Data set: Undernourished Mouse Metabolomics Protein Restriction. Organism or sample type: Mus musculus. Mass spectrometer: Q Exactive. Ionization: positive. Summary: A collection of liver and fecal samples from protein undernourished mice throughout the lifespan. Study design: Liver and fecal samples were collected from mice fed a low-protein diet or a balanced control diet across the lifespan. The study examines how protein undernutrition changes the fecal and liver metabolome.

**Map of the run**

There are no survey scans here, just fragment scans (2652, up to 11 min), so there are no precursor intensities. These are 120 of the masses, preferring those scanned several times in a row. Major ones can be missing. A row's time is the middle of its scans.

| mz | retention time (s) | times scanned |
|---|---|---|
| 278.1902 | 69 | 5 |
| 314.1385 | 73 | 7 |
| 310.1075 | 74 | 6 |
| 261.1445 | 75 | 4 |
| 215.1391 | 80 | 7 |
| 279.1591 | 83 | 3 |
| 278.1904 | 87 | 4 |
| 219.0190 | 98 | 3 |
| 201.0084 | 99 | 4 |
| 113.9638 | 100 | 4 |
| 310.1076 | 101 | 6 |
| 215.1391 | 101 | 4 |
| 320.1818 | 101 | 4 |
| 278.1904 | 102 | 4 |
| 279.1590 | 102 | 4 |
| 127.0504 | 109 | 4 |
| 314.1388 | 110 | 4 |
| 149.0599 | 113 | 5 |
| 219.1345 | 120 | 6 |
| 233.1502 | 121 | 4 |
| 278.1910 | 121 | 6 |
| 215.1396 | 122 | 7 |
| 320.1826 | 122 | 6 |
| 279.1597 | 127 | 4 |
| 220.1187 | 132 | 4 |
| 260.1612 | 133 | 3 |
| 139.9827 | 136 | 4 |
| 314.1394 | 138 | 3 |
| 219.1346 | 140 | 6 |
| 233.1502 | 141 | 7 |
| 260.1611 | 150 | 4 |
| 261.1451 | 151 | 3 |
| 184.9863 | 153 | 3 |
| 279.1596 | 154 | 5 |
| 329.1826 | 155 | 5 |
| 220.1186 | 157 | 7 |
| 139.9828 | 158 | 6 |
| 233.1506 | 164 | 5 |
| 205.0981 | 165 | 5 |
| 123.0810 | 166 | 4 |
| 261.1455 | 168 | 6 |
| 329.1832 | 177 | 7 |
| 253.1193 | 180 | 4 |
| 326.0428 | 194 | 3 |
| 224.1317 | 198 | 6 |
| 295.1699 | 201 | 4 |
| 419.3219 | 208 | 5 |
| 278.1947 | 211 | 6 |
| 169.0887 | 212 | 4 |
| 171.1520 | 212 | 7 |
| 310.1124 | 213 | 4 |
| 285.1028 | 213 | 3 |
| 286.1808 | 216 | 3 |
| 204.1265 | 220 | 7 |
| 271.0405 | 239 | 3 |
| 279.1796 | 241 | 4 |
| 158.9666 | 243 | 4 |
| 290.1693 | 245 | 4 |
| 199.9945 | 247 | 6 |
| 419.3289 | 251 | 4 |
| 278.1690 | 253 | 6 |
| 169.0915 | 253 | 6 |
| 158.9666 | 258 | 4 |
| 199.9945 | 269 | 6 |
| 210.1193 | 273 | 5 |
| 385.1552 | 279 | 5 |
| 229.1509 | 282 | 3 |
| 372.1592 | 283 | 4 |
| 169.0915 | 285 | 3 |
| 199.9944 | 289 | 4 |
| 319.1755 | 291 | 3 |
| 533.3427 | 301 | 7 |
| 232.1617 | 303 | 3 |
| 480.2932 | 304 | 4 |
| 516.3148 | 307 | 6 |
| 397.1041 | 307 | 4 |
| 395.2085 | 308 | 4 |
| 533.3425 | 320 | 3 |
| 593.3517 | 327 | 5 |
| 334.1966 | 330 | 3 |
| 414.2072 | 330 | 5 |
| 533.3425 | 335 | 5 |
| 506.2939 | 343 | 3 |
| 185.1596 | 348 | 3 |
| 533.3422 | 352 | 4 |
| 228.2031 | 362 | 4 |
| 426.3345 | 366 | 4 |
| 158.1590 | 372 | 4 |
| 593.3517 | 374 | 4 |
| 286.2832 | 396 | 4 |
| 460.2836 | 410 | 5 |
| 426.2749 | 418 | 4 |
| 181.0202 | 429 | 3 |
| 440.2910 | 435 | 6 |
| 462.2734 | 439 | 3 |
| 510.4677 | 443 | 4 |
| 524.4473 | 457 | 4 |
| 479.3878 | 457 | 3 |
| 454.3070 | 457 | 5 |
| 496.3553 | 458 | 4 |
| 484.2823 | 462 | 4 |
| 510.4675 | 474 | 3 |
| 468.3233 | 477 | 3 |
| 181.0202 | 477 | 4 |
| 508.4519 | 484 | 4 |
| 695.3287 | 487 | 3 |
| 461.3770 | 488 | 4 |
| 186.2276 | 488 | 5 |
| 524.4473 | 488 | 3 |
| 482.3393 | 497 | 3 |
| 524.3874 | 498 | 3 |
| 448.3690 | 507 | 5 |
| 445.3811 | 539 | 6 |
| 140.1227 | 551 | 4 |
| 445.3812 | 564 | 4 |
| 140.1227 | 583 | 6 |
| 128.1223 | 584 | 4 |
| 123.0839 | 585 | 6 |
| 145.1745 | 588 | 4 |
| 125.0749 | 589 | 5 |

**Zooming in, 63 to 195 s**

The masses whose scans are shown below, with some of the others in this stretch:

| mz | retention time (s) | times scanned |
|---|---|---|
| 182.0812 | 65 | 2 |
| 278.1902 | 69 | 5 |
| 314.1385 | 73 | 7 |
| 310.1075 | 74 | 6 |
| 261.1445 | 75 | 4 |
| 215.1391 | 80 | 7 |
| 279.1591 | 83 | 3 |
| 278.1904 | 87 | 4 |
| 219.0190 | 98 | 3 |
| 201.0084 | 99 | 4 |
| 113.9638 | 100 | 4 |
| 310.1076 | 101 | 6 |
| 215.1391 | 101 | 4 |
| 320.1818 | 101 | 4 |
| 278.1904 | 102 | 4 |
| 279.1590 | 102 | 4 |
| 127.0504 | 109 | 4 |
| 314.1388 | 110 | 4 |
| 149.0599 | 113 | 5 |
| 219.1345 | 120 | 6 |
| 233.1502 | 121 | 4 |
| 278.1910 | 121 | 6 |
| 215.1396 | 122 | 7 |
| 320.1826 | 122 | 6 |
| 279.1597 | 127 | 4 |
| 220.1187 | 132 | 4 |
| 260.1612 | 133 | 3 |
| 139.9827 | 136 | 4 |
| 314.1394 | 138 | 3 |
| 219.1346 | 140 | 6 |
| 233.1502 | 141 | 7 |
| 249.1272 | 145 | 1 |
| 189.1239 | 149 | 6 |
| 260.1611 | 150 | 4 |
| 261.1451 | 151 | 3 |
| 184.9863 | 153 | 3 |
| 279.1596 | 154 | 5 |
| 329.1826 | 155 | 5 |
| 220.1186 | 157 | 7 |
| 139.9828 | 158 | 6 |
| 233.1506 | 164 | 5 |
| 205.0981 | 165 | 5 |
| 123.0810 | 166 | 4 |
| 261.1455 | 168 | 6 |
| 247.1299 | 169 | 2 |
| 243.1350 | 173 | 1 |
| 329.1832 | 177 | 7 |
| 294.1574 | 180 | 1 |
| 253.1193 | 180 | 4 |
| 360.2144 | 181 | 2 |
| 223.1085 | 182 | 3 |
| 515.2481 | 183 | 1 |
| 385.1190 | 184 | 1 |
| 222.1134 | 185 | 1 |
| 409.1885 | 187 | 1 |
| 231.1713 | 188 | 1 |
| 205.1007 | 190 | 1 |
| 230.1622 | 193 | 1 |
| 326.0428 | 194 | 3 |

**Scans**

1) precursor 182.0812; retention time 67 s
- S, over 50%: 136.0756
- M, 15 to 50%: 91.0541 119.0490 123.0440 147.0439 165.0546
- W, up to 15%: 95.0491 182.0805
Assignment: [M+H]+ of Tyrosine (C9H11NO3); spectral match. NC(Cc1ccc(O)cc1)C(=O)O. Compound class: Organic acids and derivatives / Carboxylic acids and derivatives.
Peak assignments:
  182.0805 = C9H12NO3+ precursor
  165.0546 = C9H9O3+ loss of NH3
  147.0439 = C9H7O2+ loss of H2O + NH3
  136.0756 = C8H10NO+ loss of CH2O2
  123.0440 = C7H7O2+ loss of C2H5NO
  119.0490 = C8H7O+ loss of CH5NO2
  95.0491 = C6H7O+ loss of C3H5NO2
  91.0541 = C7H7+ loss of C2H5NO3

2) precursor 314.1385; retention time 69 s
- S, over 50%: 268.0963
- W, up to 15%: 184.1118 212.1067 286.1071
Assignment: [M+H]+ of C18H19NO4: Coumarin 314, CCOC(=O)c1cc2cc3c4c(c2oc1=O)CCCN4CCC3, or an isomer much like it. Confidence 0.96. Class: Coumarins and derivatives.
Peak assignments:
  286.1071 = C16H16NO4+ loss of C2H4
  268.0963 = C16H14NO3+ loss of C2H6O
  212.1067 = C14H14NO+
  184.1118 = C13H14N+
Candidates for C18H19NO4 [M+H]+, with the chance of each:
  Coumarin 314, CCOC(=O)c1cc2cc3c4c(c2oc1=O)CCCN4CCC3 45%
  none of these 55%

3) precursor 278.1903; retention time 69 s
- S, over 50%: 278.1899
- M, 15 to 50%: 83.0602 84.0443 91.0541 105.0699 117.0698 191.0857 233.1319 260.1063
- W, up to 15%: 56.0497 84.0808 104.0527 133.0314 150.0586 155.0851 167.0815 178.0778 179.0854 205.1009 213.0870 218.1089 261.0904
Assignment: The ion is C20H24N+. Confidence 1.00. Class: Dibenzocycloheptenes.
Peak assignments:
  278.1899 = C20H24N+ precursor
  233.1319 = C18H17+ loss of C2H7N
  218.1089 = C17H14+•
  205.1009 = C16H13+ loss of C4H11N
  191.0857 = C15H11+ loss of C5H13N
  179.0854 = C14H11+ loss of C6H13N
  178.0778 = C14H10+•
  155.0851 = C12H11+
  117.0698 = C9H9+
  105.0699 = C8H9+
  91.0541 = C7H7+
  84.0808 = C5H10N+
  56.0497 = C3H6N+

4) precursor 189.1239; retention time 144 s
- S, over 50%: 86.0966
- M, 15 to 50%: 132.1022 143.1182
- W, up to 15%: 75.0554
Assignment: Ion C8H17N2O3+, likely [M+H]+ of C8H16N2O3; structure open. Confidence 0.98. Class: Carboxylic acids and derivatives.
Peak assignments:
  143.1182 = C7H15N2O+ loss of CH2O2
  132.1022 = C6H14NO2+ loss of C2H3NO
  86.0966 = C5H12N+
  75.0554 = C2H7N2O+
Candidates for C8H16N2O3 [M+H]+, with the chance of each:
  Gly-Ile, CCC(C)C(NC(=O)CN)C(=O)O 16%
  Gly-Leu, CC(C)CC(NC(=O)CN)C(=O)O 12%
  none of these 72%

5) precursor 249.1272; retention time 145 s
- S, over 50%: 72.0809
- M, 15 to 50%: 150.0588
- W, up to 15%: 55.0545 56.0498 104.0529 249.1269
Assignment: Level 2: C10H20N2O3S | [M+H]+ | C(=O)(NC(CCSC)C(=O)O)C(N)C(C)C. Compound class: Carboxylic acids and derivatives.
Peak assignments:
  249.1269 = C10H21N2O3S+ precursor
  150.0588 = C5H12NO2S+ (piece *NC(CCSC)C(=O)O)
  104.0529 = C4H10NS+
  72.0809 = C4H10N+ valine immonium
  56.0498 = C3H6N+
  55.0545 = C4H7+

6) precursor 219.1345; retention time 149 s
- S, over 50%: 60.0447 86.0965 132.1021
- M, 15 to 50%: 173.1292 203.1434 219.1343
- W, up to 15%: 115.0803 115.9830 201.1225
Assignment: [M+H]+, C9H18N2O4, CC(C)CC(NC(=O)C(N)CO)C(=O)O, Serylleucine [level 2] Stereochemistry is not determined. Compound class: Organic acids and derivatives / Carboxylic acids and derivatives.
Peak assignments:
  219.1343 = C9H19N2O4+ precursor
  201.1225 = C9H17N2O3+ loss of H2O
  173.1292 = C8H17N2O2+ loss of CH2O2
  132.1021 = C6H14NO2+ loss of C3H5NO2
  86.0965 = C5H12N+
  60.0447 = C2H6NO+

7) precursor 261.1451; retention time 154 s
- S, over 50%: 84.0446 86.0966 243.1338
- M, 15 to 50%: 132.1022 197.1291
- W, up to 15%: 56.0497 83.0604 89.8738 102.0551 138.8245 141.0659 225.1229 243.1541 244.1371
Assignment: Ion C11H21N2O5+, likely [M+H]+ of C11H20N2O5; structure open. Confidence 0.99. Class: Carboxylic acids and derivatives.
Peak assignments:
  243.1338 = C11H19N2O4+ loss of H2O
  225.1229 = C11H17N2O3+ loss of 2 H2O
  197.1291 = C10H17N2O2+ loss of CH2O2 + H2O
  141.0659 = C6H9N2O2+
  132.1022 = C6H14NO2+
  102.0551 = C4H8NO2+
  86.0966 = C5H12N+
  84.0446 = C4H6NO+
  83.0604 = C4H7N2+
  56.0497 = C3H6N+
Candidates for C11H20N2O5 [M+H]+, with the chance of each:
  glutamylisoleucine, CCC(C)C(NC(=O)C(N)CCC(=O)O)C(=O)O 43%
  Glu-Leu, CC(C)CC(NC(=O)C(N)CCC(=O)O)C(=O)O 3%
  gamma-Glu-Ile, CCC(C)C(NC(=O)CCC(N)C(=O)O)C(=O)O 3%
  none of these 51%

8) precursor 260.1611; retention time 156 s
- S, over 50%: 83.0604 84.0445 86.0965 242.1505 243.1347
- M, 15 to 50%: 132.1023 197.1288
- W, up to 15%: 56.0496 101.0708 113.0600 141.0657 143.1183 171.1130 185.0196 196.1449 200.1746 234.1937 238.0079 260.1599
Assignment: Ion C11H22N3O4+, likely [M+H]+ of C11H21N3O4; structure open. Confidence 0.97. Class: Carboxylic acids and derivatives.
Peak assignments:
  260.1599 = C11H22N3O4+ precursor
  243.1347 = C11H19N2O4+ loss of NH3
  242.1505 = C11H20N3O3+ loss of H2O
  197.1288 = C10H17N2O2+ loss of CH5NO2
  196.1449 = C10H18N3O+ loss of CH2O2 + H2O
  171.1130 = C8H15N2O2+ loss of C3H7NO2
  143.1183 = C7H15N2O+
  141.0657 = C6H9N2O2+
  132.1023 = C6H14NO2+
  113.0600 = C6H9O2+
  101.0708 = C4H9N2O+
  86.0965 = C5H12N+
  84.0445 = C4H6NO+
  83.0604 = C4H7N2+
  56.0496 = C3H6N+
Candidates for C11H21N3O4 [M+H]+, with the chance of each:
  Gln-Ile, CCC(C)C(NC(=O)C(N)CCC(N)=O)C(=O)O 10%
  Gln-Leu, CC(C)CC(NC(=O)C(N)CCC(N)=O)C(=O)O 6%
  none of these 84%

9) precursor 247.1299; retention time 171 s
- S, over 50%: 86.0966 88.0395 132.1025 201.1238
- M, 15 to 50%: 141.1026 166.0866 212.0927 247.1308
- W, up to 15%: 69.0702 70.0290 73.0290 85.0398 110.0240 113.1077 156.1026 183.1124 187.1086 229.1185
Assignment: [M+H]+ of C10H18N2O5. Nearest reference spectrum aspartylleucine, CC(C)CC(NC(=O)C(N)CC(=O)O)C(=O)O; the fit is partial, so an isomer is as likely. Compound class: Carboxylic acids and derivatives.
Peak assignments:
  247.1308 = C10H19N2O5+ precursor
  229.1185 = C10H17N2O4+ loss of H2O
  212.0927 = C10H14NO4+ loss of H2O + NH3
  201.1238 = C9H17N2O3+ loss of CH2O2
  187.1086 = C8H15N2O3+ loss of C2H4O2
  183.1124 = C9H15N2O2+ loss of CH2O2 + H2O
  166.0866 = C9H12NO2+
  156.1026 = C8H14NO2+ loss of C2H5NO3
  141.1026 = C7H13N2O+
  132.1025 = C6H14NO2+
  113.1077 = C6H13N2+
  110.0240 = C5H4NO2+
  88.0395 = C3H6NO2+
  86.0966 = C5H12N+
  85.0398 = C3H5N2O+
  70.0290 = C3H4NO+
  69.0702 = C5H9+

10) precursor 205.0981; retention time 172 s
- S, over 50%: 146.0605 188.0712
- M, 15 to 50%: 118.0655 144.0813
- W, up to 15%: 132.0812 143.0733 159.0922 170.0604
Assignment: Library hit: Tryptophan; C11H12N2O2; [M+H]+; NC(Cc1c[nH]c2ccccc12)C(=O)O. Belongs to Organoheterocyclic compounds > Indoles and derivatives.
Peak assignments:
  188.0712 = C11H10NO2+ loss of NH3
  170.0604 = C11H8NO+ loss of H2O + NH3
  159.0922 = C10H11N2+ tryptophan immonium
  146.0605 = C9H8NO+ loss of C2H5NO
  144.0813 = C10H10N+ loss of CH3NO2
  132.0812 = C9H10N+ (piece *Cc1c[nH]c2ccccc12)
  118.0655 = C8H8N+ (piece *c1c[nH]c2ccccc12)

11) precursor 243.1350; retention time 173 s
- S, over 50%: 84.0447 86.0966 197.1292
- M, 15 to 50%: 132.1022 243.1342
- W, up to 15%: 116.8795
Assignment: The ion is C11H19N2O4+. Confidence 1.00. Class: Carboxylic acids and derivatives.
Peak assignments:
  243.1342 = C11H19N2O4+ precursor
  197.1292 = C10H17N2O2+ loss of CH2O2
  132.1022 = C6H14NO2+
  86.0966 = C5H12N+
  84.0447 = C4H6NO+

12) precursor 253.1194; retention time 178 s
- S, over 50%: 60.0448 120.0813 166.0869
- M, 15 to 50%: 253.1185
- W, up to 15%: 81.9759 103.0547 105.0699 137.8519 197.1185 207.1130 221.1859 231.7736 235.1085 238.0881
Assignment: [M+H]+ of C12H16N2O4: Ser-phe, NC(CO)C(=O)NC(Cc1ccccc1)C(=O)O, or an isomer much like it. Confidence 0.92. Class: Carboxylic acids and derivatives.
Peak assignments:
  253.1185 = C12H17N2O4+ precursor
  235.1085 = C12H15N2O3+ loss of H2O
  207.1130 = C11H15N2O2+ loss of CH2O2
  197.1185 = C11H17O3+ loss of CN2O
  166.0869 = C9H12NO2+ loss of C3H5NO2
  120.0813 = C8H10N+
  105.0699 = C8H9+
  103.0547 = C8H7+
  60.0448 = C2H6NO+

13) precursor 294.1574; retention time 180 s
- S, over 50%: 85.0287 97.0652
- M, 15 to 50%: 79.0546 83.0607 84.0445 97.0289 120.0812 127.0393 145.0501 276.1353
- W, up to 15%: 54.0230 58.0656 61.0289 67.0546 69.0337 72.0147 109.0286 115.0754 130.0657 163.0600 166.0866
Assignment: The ion is C12H24NO7+. Confidence 0.99. Class: Organooxygen compounds.
Peak assignments:
  166.0866 = C9H12NO2+
  163.0600 = C6H11O5+
  145.0501 = C6H9O4+
  127.0393 = C6H7O3+
  115.0754 = C6H11O2+
  109.0286 = C6H5O2+
  97.0652 = C6H9O+
  97.0289 = C5H5O2+
  85.0287 = C4H5O2+
  79.0546 = C6H7+
  69.0337 = C4H5O+
  67.0546 = C5H7+
  61.0289 = C2H5O2+

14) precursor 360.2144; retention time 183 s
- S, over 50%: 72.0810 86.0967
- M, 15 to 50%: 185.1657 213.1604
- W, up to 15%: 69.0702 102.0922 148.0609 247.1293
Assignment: Ion C16H30N3O6+, likely [M+H]+ of C16H29N3O6; structure open. Confidence 0.99. Class: Polypeptides.
Peak assignments:
  247.1293 = C10H19N2O5+
  213.1604 = C11H21N2O2+
  185.1657 = C10H21N2O+
  148.0609 = C5H10NO4+
  102.0922 = C5H12NO+
  86.0967 = C5H12N+
  72.0810 = C4H10N+
  69.0702 = C5H9+
Candidates for C16H29N3O6 [M+H]+, with the chance of each:
  Ile-Val-Glu, CCC(C)C(N)C(=O)NC(C(=O)NC(CCC(=O)O)C(=O)O)C(C)C 48%
  Leu-Val-Glu, CC(C)CC(N)C(=O)NC(C(=O)NC(CCC(=O)O)C(=O)O)C(C)C 6%
  Val-Ile-Glu, CCC(C)C(NC(=O)C(N)C(C)C)C(=O)NC(CCC(=O)O)C(=O)O 4%
  none of these 42%

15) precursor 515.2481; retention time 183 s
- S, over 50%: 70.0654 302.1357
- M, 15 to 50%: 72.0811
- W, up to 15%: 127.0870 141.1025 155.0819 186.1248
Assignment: Ion C21H35N6O9+, likely [M+H]+ of C21H34N6O9; structure open. Confidence 1.00. Class: Carboxylic acids and derivatives.
Peak assignments:
  302.1357 = C12H20N3O6+
  155.0819 = C7H11N2O2+
  141.1025 = C7H13N2O+
  127.0870 = C6H11N2O+
  72.0811 = C4H10N+
  70.0654 = C4H8N+
Candidates for C21H34N6O9 [M+H]+, with the chance of each:
  CC(C)C(NC(=O)C(N)CC(N)=O)C(=O)N1CCCC1C(=O)NCC(=O)NC(CCC(=O)O)C(=O)O (in silico) 21%
  none of these 79%

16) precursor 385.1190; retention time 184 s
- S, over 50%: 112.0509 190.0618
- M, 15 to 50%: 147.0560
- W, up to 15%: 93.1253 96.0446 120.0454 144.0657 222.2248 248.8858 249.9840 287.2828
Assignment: Tentative formulas, best first: C23H17N2O4+, score 0.22. Low-mass fragments fit 144.0657 C6H10NO3+.

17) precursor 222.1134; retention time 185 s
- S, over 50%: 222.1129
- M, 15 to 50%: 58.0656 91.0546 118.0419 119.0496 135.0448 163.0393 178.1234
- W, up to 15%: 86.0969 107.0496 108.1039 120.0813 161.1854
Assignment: The ion is C12H16NO3+. Confidence 1.00.
Peak assignments:
  222.1129 = C12H16NO3+ precursor
  178.1234 = C11H16NO+ loss of CO2
  163.0393 = C9H7O3+ loss of C3H9N
  135.0448 = C8H7O2+ loss of C4H9NO
  120.0813 = C8H10N+
  119.0496 = C8H7O+
  118.0419 = C8H6O+•
  107.0496 = C7H7O+
  91.0546 = C7H7+
  86.0969 = C5H12N+
  58.0656 = C3H8N+

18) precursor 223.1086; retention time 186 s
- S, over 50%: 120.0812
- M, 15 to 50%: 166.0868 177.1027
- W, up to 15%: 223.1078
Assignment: Putatively Glycyl-L-phenylalanine (C11H14N2O3, [M+H]+): NCC(=O)NC(Cc1ccccc1)C(=O)O. Belongs to Organic acids and derivatives / Carboxylic acids and derivatives.
Peak assignments:
  223.1078 = C11H15N2O3+ precursor
  177.1027 = C10H13N2O+ loss of CH2O2
  166.0868 = C9H12NO2+ (piece *NC(Cc1ccccc1)C(=O)O)
  120.0812 = C8H10N+ phenylalanine immonium

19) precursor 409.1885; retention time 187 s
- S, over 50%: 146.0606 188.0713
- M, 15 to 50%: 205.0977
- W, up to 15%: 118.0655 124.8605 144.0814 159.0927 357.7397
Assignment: The ion is C22H25N4O4+. Confidence 0.99. Class: Indoles and derivatives.
Peak assignments:
  205.0977 = C11H13N2O2+
  188.0713 = C11H10NO2+
  159.0927 = C10H11N2+
  146.0606 = C9H8NO+
  144.0814 = C10H10N+
  118.0655 = C8H8N+

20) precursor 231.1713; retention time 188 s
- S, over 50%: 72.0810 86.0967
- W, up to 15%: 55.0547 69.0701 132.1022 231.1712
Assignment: ValylIsoleucine, C11H22N2O3, [M+H]+, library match (level 2). SMILES CCC(C)C(NC(=O)C(N)C(C)C)C(=O)O Stereochemistry is not determined. Belongs to Organic acids and derivatives / Carboxylic acids and derivatives.
Peak assignments:
  231.1712 = C11H23N2O3+ precursor
  132.1022 = C6H14NO2+ loss of C5H9NO
  86.0967 = C5H12N+
  72.0810 = C4H10N+
  55.0547 = C4H7+

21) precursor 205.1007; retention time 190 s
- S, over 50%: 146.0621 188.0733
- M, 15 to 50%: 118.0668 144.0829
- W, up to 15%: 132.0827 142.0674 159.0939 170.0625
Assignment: Neutral losses: NH3 to 188.0733, CH2O2 to 159.0939.

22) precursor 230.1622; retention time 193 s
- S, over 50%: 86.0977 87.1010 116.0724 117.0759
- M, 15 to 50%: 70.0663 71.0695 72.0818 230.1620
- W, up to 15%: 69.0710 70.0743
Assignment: Low-mass fragments fit 72.0818 C4H10N+, 70.0663 C4H8N+, 69.0710 C5H9+. Possible markers: 70.0663 (proline immonium).

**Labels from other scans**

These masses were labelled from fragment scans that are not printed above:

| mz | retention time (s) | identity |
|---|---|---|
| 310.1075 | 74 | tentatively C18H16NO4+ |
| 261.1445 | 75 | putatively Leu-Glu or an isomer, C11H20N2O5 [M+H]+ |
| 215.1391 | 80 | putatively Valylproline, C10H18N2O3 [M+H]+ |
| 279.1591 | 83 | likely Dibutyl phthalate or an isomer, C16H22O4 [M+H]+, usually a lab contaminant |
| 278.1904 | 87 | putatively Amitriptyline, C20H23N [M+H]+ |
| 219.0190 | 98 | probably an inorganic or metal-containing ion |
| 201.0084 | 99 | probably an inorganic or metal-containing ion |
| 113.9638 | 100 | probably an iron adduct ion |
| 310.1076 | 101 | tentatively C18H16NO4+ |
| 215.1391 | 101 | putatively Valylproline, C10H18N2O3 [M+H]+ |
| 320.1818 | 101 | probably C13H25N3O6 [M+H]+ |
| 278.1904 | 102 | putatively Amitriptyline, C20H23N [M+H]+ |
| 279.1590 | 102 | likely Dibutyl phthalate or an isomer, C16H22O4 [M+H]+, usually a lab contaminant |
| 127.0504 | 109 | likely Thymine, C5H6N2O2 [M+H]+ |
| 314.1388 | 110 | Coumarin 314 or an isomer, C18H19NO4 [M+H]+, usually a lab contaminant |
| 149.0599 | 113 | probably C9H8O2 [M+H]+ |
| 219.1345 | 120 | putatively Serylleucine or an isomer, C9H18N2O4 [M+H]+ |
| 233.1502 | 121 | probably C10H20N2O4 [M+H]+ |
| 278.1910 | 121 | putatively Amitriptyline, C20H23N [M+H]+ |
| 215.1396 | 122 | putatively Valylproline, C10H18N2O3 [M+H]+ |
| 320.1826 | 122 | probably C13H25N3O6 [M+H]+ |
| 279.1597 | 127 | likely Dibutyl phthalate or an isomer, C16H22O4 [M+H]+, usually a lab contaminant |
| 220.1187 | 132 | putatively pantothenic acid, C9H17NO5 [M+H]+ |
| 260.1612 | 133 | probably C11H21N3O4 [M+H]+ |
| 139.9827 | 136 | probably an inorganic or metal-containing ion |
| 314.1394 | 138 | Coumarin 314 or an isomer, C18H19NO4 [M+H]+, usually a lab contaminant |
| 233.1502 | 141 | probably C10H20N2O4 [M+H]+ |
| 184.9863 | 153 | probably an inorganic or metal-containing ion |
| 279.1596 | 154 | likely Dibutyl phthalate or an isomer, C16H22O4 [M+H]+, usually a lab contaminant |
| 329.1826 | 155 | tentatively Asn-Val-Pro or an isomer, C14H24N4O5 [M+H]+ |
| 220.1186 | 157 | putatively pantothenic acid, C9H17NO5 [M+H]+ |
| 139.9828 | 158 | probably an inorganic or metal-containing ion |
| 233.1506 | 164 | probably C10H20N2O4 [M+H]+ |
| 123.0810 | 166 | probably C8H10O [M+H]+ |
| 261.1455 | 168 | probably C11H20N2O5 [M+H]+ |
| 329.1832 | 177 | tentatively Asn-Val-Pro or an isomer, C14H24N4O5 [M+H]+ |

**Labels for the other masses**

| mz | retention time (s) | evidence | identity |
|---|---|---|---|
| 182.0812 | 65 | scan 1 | putatively Tyrosine, C9H11NO3 [M+H]+ |
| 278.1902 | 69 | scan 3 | C20H24N+ |
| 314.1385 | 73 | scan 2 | Coumarin 314 or an isomer, C18H19NO4 [M+H]+, usually a lab contaminant |
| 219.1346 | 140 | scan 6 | putatively Serylleucine or an isomer, C9H18N2O4 [M+H]+ |
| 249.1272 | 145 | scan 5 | putatively CSCCC(NC(=O)C(N)C(C)C)C(=O)O, C10H20N2O3S [M+H]+ |
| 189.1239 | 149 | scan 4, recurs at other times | probably C8H16N2O3 [M+H]+ (perhaps background, or a peak's tail) |
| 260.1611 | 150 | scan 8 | probably C11H21N3O4 [M+H]+ |
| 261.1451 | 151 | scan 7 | probably C11H20N2O5 [M+H]+ |
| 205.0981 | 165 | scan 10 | putatively Tryptophan, C11H12N2O2 [M+H]+ |
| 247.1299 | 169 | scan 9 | tentatively aspartylleucine or an isomer, C10H18N2O5 [M+H]+ |
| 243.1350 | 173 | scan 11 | C11H19N2O4+ |
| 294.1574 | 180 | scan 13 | C12H24NO7+ |
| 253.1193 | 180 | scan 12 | Ser-phe or an isomer, C12H16N2O4 [M+H]+ |
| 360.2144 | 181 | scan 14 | probably C16H29N3O6 [M+H]+ |
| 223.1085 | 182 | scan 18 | putatively Glycyl-L-phenylalanine, C11H14N2O3 [M+H]+ |
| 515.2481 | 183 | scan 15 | probably C21H34N6O9 [M+H]+ |
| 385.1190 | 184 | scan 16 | unknown |
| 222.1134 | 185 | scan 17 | C12H16NO3+ |
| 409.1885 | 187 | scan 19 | C22H25N4O4+ |
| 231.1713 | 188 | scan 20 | putatively ValylIsoleucine or an isomer, C11H22N2O3 [M+H]+ |
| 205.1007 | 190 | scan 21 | unknown |
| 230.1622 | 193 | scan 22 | unknown |
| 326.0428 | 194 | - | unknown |